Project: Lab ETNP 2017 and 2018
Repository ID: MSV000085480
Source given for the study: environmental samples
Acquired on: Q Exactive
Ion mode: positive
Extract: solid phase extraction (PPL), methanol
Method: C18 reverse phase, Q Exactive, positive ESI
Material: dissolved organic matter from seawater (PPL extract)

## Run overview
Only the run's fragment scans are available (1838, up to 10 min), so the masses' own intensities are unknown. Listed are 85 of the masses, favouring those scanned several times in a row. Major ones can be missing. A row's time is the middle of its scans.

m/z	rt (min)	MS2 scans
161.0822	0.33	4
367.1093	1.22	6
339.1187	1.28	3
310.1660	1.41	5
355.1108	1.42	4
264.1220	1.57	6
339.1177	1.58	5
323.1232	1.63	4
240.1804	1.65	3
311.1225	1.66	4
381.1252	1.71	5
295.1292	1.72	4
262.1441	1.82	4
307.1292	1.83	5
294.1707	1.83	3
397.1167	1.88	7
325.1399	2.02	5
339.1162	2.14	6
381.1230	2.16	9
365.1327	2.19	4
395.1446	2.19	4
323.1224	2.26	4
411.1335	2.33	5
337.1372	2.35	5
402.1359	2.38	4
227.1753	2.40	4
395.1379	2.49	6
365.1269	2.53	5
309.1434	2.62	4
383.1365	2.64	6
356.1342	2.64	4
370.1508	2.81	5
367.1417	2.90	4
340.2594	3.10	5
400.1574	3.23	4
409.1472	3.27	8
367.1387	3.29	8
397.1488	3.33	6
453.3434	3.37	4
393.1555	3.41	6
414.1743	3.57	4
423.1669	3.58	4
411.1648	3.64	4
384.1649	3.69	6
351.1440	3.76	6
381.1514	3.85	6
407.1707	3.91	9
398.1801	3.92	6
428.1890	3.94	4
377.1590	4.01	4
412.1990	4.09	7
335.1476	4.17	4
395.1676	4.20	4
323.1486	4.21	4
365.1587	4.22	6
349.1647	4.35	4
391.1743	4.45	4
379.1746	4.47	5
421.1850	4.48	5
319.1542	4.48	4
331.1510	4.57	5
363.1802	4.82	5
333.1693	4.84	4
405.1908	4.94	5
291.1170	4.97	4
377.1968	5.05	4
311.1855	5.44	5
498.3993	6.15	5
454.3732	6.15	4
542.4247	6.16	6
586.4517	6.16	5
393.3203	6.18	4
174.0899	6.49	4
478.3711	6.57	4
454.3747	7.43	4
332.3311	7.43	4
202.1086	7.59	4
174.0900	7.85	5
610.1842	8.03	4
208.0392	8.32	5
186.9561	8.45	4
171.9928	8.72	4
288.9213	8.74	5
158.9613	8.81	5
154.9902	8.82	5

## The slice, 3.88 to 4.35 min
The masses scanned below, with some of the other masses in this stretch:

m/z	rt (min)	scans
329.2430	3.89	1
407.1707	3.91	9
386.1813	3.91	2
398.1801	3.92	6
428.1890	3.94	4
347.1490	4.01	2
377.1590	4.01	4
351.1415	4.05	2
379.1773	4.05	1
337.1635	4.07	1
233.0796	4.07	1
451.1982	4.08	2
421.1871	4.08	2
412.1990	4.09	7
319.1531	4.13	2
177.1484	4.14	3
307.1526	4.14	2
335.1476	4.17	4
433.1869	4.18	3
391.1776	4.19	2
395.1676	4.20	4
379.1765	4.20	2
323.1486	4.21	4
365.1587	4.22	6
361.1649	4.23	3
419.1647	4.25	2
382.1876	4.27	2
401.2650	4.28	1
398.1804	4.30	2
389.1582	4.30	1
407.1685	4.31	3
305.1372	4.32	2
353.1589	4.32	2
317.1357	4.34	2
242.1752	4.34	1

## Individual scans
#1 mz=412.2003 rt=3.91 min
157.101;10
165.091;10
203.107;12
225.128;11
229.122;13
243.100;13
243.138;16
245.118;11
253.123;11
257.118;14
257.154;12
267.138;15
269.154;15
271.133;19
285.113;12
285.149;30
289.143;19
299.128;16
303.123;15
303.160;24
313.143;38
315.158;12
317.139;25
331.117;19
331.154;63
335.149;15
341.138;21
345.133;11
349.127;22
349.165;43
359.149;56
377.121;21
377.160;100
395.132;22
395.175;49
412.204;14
Precursor loses NH3 to 395.175. By mass alone: 157.101 C12H13+.

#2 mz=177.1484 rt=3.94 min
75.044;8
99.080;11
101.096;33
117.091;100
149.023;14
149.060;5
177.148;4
Likely formula C9H20O3 ([M+H]+, ion C9H21O3+). Class: Organooxygen compounds.
Peaks:
75.044 = C3H7O2+
99.080 = C6H11O+
101.096 = C6H13O+ (C3H8O2 lost)
117.091 = C6H13O2+ (C3H8O lost)
177.148 = C9H21O3+ precursor

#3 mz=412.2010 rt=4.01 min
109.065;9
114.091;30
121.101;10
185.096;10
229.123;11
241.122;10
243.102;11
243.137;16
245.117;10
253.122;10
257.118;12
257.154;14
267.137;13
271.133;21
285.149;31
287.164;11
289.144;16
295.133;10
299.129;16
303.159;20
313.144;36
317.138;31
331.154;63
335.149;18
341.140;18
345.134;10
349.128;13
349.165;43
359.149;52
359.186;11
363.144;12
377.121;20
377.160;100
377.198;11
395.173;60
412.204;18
By mass alone: 121.101 C9H13+, 114.091 C6H12NO+, 109.065 C7H9O+.

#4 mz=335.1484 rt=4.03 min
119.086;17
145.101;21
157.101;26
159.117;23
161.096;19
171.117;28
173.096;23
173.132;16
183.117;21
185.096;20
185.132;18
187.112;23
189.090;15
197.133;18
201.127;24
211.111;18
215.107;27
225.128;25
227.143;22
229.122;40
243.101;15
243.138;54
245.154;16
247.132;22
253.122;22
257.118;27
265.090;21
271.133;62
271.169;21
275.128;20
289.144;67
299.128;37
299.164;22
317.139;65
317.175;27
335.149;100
Composition C18H23O6+; not identified further.
Peaks:
119.086 = C9H11+
145.101 = C11H13+
157.101 = C12H13+
159.117 = C12H15+
161.096 = C11H13O+
171.117 = C13H15+
173.096 = C12H13O+
173.132 = C13H17+
183.117 = C14H15+
185.096 = C13H13O+
185.132 = C14H17+
187.112 = C13H15O+
189.090 = C12H13O2+
197.133 = C15H17+
201.127 = C14H17O+
211.111 = C15H15O+
215.107 = C14H15O2+
225.128 = C16H17O+
227.143 = C16H19O+
229.122 = C15H17O2+
243.101 = C15H15O3+ (C3H8O3 lost)
243.138 = C16H19O2+ (C2H4O4 lost)
245.154 = C16H21O2+ (C2H2O4 lost)
247.132 = C15H19O3+ (C3H4O3 lost)
253.122 = C17H17O2+
257.118 = C16H17O3+ (C2H6O3 lost)
271.133 = C17H19O3+ (CH2O2 + H2O lost)
275.128 = C16H19O4+ (C2H4O2 lost)
289.144 = C17H21O4+ (CH2O2 lost)
299.128 = C18H19O4+ (2 H2O lost)
317.139 = C18H21O5+ (H2O lost)
335.149 = C18H23O6+ precursor

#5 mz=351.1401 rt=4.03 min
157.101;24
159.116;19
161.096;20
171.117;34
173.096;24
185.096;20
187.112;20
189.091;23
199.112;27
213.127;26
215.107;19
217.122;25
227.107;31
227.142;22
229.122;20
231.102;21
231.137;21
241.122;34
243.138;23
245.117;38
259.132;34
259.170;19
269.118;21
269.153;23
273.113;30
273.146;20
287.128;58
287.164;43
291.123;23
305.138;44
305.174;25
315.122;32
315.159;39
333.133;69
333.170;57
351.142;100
Likely calcium adduct ion: CaC18H28O2Cl+.

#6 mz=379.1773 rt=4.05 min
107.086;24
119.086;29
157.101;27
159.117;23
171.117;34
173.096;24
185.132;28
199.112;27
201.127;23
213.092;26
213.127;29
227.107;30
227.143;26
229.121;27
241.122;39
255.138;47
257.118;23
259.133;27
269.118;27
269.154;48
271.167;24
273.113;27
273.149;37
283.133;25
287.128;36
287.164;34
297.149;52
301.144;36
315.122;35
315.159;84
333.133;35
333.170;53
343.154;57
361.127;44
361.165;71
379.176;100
Likely calcium adduct ion: CaC16H34NO4Cl+.

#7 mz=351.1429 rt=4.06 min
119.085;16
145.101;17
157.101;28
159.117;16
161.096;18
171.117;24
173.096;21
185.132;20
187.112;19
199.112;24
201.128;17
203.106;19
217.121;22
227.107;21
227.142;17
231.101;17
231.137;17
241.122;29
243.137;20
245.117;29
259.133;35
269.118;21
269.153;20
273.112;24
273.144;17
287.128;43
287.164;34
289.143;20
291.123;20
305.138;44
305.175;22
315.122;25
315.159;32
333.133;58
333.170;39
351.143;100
Composition C18H23O7+; not identified further.
Peaks:
119.085 = C9H11+
145.101 = C11H13+
157.101 = C12H13+
159.117 = C12H15+
161.096 = C11H13O+
171.117 = C13H15+
173.096 = C12H13O+
185.132 = C14H17+
187.112 = C13H15O+
199.112 = C14H15O+
201.128 = C14H17O+
203.106 = C13H15O2+
217.121 = C14H17O2+
227.107 = C15H15O2+
227.142 = C16H19O+
231.101 = C14H15O3+
231.137 = C15H19O2+
241.122 = C16H17O2+
243.137 = C16H19O2+
245.117 = C15H17O3+
259.133 = C16H19O3+ (C2H4O4 lost)
269.118 = C17H17O3+
273.112 = C16H17O4+ (C2H6O3 lost)
287.128 = C17H19O4+ (CH2O2 + H2O lost)
289.143 = C17H21O4+ (CH2O3 lost)
291.123 = C16H19O5+ (C2H4O2 lost)
305.138 = C17H21O5+ (CH2O2 lost)
315.122 = C18H19O5+ (2 H2O lost)
333.133 = C18H21O6+ (H2O lost)
351.143 = C18H23O7+ precursor

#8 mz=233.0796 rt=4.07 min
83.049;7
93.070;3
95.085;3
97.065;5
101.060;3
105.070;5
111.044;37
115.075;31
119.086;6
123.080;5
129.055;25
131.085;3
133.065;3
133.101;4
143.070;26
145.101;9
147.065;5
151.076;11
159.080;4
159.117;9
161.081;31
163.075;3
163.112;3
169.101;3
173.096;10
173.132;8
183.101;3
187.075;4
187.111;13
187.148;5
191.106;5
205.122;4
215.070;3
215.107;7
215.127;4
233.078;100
Tentative composition C11H14NaO4+.
Peaks:
83.049 = C5H7O+
93.070 = C7H9+
95.085 = C7H11+
97.065 = C6H9O+
101.060 = C5H9O2+
105.070 = C8H9+
111.044 = C6H7O2+
115.075 = C6H11O2+
119.086 = C9H11+
123.080 = C8H11O+
129.055 = C6H9O3+
131.085 = C10H11+
133.065 = C9H9O+
143.070 = C7H11O3+ (C4H3NaO lost)
147.065 = C6H11O4+ (C5H3Na lost)
151.076 = C9H11O2+ (C2H3NaO2 lost)
159.080 = C11H11O+
161.081 = C7H13O4+ (C4HNa lost)
163.075 = C10H11O2+ (CH3NaO2 lost)
233.078 = C11H14NaO4+ precursor

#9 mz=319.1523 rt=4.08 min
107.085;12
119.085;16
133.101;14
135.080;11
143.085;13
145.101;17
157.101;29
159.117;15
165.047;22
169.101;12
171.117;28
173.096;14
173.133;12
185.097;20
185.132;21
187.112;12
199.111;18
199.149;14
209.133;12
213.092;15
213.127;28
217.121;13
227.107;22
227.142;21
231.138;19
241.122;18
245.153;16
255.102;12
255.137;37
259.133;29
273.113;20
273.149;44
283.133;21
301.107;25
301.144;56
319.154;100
Tentative composition C18H23O5+. This scan alone may not settle the call.
Peaks:
107.085 = C8H11+
119.085 = C9H11+
133.101 = C10H13+
135.080 = C9H11O+
143.085 = C11H11+
145.101 = C11H13+
157.101 = C12H13+
159.117 = C12H15+
169.101 = C13H13+
171.117 = C13H15+
173.096 = C12H13O+
173.133 = C13H17+
185.097 = C13H13O+
185.132 = C14H17+
187.112 = C13H15O+
199.111 = C14H15O+
199.149 = C15H19+
209.133 = C16H17+
213.092 = C14H13O2+
213.127 = C15H17O+
227.107 = C15H15O2+ (C3H8O3 lost)
227.142 = C16H19O+ (C2H4O4 lost)
231.138 = C15H19O2+ (C3H4O3 lost)
241.122 = C16H17O2+ (C2H6O3 lost)
245.153 = C16H21O2+ (C2H2O3 lost)
255.102 = C16H15O3+
255.137 = C17H19O2+ (CH2O2 + H2O lost)
259.133 = C16H19O3+ (C2H4O2 lost)
273.113 = C16H17O4+ (C2H6O lost)
273.149 = C17H21O3+ (CH2O2 lost)
283.133 = C18H19O3+ (2 H2O lost)
301.144 = C18H21O4+ (H2O lost)
319.154 = C18H23O5+ precursor

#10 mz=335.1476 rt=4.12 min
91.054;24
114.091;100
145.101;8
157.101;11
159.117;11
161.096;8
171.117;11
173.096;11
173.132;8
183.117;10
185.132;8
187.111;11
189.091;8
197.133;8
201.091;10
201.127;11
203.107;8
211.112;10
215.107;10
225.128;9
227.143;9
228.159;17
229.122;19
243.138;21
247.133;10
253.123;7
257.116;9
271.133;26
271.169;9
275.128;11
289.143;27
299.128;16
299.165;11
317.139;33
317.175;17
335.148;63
Tentative composition C18H23O6+.
Peaks:
91.054 = C7H7+
145.101 = C11H13+
157.101 = C12H13+
159.117 = C12H15+
161.096 = C11H13O+
171.117 = C13H15+
173.096 = C12H13O+
173.132 = C13H17+
183.117 = C14H15+
185.132 = C14H17+
187.111 = C13H15O+
189.091 = C12H13O2+
197.133 = C15H17+
201.091 = C13H13O2+
201.127 = C14H17O+
203.107 = C13H15O2+
211.112 = C15H15O+
215.107 = C14H15O2+
225.128 = C16H17O+
227.143 = C16H19O+
229.122 = C15H17O2+
243.138 = C16H19O2+ (C2H4O4 lost)
247.133 = C15H19O3+ (C3H4O3 lost)
253.123 = C17H17O2+
257.116 = C16H17O3+ (C2H6O3 lost)
271.133 = C17H19O3+ (CH2O2 + H2O lost)
275.128 = C16H19O4+ (C2H4O2 lost)
289.143 = C17H21O4+ (CH2O2 lost)
299.128 = C18H19O4+ (2 H2O lost)
317.139 = C18H21O5+ (H2O lost)
335.148 = C18H23O6+ precursor

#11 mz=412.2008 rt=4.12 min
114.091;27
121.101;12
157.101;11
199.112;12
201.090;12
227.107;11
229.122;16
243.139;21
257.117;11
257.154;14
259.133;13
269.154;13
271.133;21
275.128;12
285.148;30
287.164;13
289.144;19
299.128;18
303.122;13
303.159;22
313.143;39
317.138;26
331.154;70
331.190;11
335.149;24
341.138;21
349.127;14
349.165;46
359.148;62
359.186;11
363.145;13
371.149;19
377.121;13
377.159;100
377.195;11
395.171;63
By mass alone: 157.101 C12H13+, 121.101 C9H13+, 114.091 C6H12NO+.

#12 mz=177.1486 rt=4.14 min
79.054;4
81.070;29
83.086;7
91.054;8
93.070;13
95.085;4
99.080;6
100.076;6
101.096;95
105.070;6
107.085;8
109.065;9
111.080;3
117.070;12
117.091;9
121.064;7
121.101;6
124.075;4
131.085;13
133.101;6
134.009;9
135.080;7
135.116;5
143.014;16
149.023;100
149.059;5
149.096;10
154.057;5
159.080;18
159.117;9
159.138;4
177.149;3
Likely formula C9H20O3 ([M+H]+, ion C9H21O3+).

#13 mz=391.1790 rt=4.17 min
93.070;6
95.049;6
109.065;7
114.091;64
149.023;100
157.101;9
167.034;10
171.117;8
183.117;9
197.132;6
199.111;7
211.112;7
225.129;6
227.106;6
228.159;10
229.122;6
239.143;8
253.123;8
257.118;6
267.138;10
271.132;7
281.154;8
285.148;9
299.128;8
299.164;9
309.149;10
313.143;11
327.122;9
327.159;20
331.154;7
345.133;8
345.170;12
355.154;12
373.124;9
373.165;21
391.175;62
By mass alone: 171.117 C13H15+, 157.101 C12H13+, 114.091 C6H12NO+, 109.065 C7H9O+, 95.049 C6H7O+, 93.070 C7H9+.

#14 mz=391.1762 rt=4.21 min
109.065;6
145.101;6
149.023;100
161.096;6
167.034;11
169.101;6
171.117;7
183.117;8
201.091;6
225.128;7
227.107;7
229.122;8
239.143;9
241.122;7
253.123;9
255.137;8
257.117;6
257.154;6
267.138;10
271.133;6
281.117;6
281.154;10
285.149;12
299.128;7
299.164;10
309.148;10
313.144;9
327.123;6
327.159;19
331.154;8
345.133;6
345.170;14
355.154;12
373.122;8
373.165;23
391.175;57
Likely formula C21H26O7 ([M+H]+, ion C21H27O7+).
Peaks:
109.065 = C7H9O+
145.101 = C11H13+
149.023 = C8H5O3+
161.096 = C11H13O+
167.034 = C8H7O4+
169.101 = C13H13+
171.117 = C13H15+
183.117 = C14H15+
201.091 = C13H13O2+
225.128 = C16H17O+
227.107 = C15H15O2+
229.122 = C15H17O2+
239.143 = C17H19O+
241.122 = C16H17O2+
253.123 = C17H17O2+
255.137 = C17H19O2+
257.117 = C16H17O3+
257.154 = C17H21O2+
267.138 = C18H19O2+
271.133 = C17H19O3+
281.117 = C18H17O3+
281.154 = C19H21O2+
285.149 = C18H21O3+
299.128 = C18H19O4+ (C3H8O3 lost)
299.164 = C19H23O3+ (C2H4O4 lost)
309.148 = C20H21O3+
313.144 = C19H21O4+ (C2H6O3 lost)
327.123 = C19H19O5+
327.159 = C20H23O4+ (CH2O2 + H2O lost)
331.154 = C19H23O5+ (C2H4O2 lost)
345.133 = C19H21O6+ (C2H6O lost)
345.170 = C20H25O5+ (CH2O2 lost)
355.154 = C21H23O5+ (2 H2O lost)
373.165 = C21H25O6+ (H2O lost)
391.175 = C21H27O7+ precursor
Possible structures for C21H26O7 [M+H]+ (probability):
Salvinorin B, COC(=O)C1CC(O)C(=O)C2C1(C)CCC1C(=O)OC(c3ccoc3)CC12C, p=0.24
C=C1CC23CC1(O)CCC2C12C=COC(O1)C(C)(C(=O)OC)C2C3C(=O)OC, p=0.10
CCOC(=O)C1CC(O)CC2C1C1CC3(OC(c4ccoc4)CC23C)C(=O)O1, p=0.06
other, p=0.60

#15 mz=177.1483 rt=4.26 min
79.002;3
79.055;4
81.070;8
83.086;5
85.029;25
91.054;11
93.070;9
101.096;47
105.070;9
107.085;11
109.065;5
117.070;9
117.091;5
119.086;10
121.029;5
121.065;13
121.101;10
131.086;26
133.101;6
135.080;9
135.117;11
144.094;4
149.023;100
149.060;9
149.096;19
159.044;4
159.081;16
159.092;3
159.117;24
Likely formula C9H20O3 ([M+H]+, ion C9H21O3+). Some main peaks are unassigned, so the spectrum may be mixed.

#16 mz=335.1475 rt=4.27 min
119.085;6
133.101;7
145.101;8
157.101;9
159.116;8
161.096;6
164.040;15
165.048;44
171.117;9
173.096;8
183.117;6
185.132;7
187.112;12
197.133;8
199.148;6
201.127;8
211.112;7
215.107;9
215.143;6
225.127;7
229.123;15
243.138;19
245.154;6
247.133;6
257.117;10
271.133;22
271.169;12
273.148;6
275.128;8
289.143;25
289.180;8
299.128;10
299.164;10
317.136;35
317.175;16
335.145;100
Precursor loses H2O to 317.136, 2 H2O to 299.128, C6H8O6 to 159.116. By mass alone: 171.117 C13H15+, 159.116 C12H15+, 157.101 C12H13+, 145.101 C11H13+, 133.101 C10H13+, 119.085 C9H11+.

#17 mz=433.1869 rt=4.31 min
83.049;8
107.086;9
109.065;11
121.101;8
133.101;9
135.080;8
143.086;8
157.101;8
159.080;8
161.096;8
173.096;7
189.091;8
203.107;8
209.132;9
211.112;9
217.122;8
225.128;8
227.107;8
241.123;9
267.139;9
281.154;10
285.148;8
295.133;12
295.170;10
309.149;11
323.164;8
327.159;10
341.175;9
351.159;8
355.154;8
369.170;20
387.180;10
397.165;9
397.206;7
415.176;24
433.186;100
Likely formula C23H28O8 ([M+H]+, ion C23H29O8+). This scan alone may not settle the call.
Peaks:
83.049 = C5H7O+
107.086 = C8H11+
109.065 = C7H9O+
121.101 = C9H13+
133.101 = C10H13+
135.080 = C9H11O+
143.086 = C11H11+
157.101 = C12H13+
159.080 = C11H11O+
161.096 = C11H13O+
173.096 = C12H13O+
189.091 = C12H13O2+
203.107 = C13H15O2+
209.132 = C16H17+
211.112 = C15H15O+
217.122 = C14H17O2+
225.128 = C16H17O+
227.107 = C15H15O2+
241.123 = C16H17O2+
267.139 = C18H19O2+
281.154 = C19H21O2+
285.148 = C18H21O3+
295.133 = C19H19O3+
295.170 = C20H23O2+
309.149 = C20H21O3+
323.164 = C21H23O3+
327.159 = C20H23O4+
341.175 = C21H25O4+ (C2H4O4 lost)
351.159 = C22H23O4+
355.154 = C21H23O5+ (C2H6O3 lost)
369.170 = C22H25O5+ (CH2O2 + H2O lost)
387.180 = C22H27O6+ (CH2O2 lost)
397.165 = C23H25O6+ (2 H2O lost)
415.176 = C23H27O7+ (H2O lost)
433.186 = C23H29O8+ precursor
Possible structures for C23H28O8 [M+H]+ (probability):
CC1(C)OC(=O)C=CC2(C)C1CC(=O)C1(C)C2CCC2(C)C(C(=O)O)OC(=O)C3OC321, p=0.10
COC(=O)C1=CCC23CCC(C(C)(C=CC=C(C)C(=O)O)OC2=O)C3(C(=O)OC)CC1, p=0.03
other, p=0.87

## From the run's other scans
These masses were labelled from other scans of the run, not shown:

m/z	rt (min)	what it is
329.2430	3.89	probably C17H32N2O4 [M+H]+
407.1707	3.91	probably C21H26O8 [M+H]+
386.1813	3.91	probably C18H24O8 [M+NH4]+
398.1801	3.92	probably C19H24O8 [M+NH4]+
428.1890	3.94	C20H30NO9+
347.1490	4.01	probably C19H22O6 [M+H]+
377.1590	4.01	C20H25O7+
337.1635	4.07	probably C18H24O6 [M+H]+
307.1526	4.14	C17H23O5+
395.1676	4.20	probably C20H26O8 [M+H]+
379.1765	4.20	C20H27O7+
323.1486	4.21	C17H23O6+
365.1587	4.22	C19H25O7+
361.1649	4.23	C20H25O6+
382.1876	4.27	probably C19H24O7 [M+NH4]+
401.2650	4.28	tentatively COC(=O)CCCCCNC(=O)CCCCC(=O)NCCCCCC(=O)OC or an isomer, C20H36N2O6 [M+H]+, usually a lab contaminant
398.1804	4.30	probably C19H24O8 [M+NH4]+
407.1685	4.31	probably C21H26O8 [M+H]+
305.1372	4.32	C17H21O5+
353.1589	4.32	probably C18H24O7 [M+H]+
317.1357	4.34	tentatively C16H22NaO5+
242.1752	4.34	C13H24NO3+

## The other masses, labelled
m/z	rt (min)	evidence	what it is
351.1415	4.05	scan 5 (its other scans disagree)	probably a calcium adduct ion
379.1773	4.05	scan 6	probably a calcium adduct ion
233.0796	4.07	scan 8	tentatively C11H14NaO4+
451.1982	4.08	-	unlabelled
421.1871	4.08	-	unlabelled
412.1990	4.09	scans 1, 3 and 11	unlabelled
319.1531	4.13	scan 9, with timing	probably [M+H-H2O]+ of the molecule that gives 337.1635 (C18H24O6)
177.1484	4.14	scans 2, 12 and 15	probably C9H20O3 [M+H]+
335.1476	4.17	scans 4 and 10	C18H23O6+
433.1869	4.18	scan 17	probably C23H28O8 [M+H]+
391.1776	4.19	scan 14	probably C21H26O7 [M+H]+
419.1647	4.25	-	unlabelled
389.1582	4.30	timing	probably [M+H-H2O]+ of the molecule that gives 407.1685 (C21H26O8)

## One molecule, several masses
- At 4.07 min, 2 masses probably come from one molecule, C18H24O6: 337.1635 [M+H]+ and 319.1531 [M+H-H2O]+.
- At 4.31 min, 2 masses probably come from one molecule, C21H26O8: 407.1685 [M+H]+ and 389.1582 [M+H-H2O]+.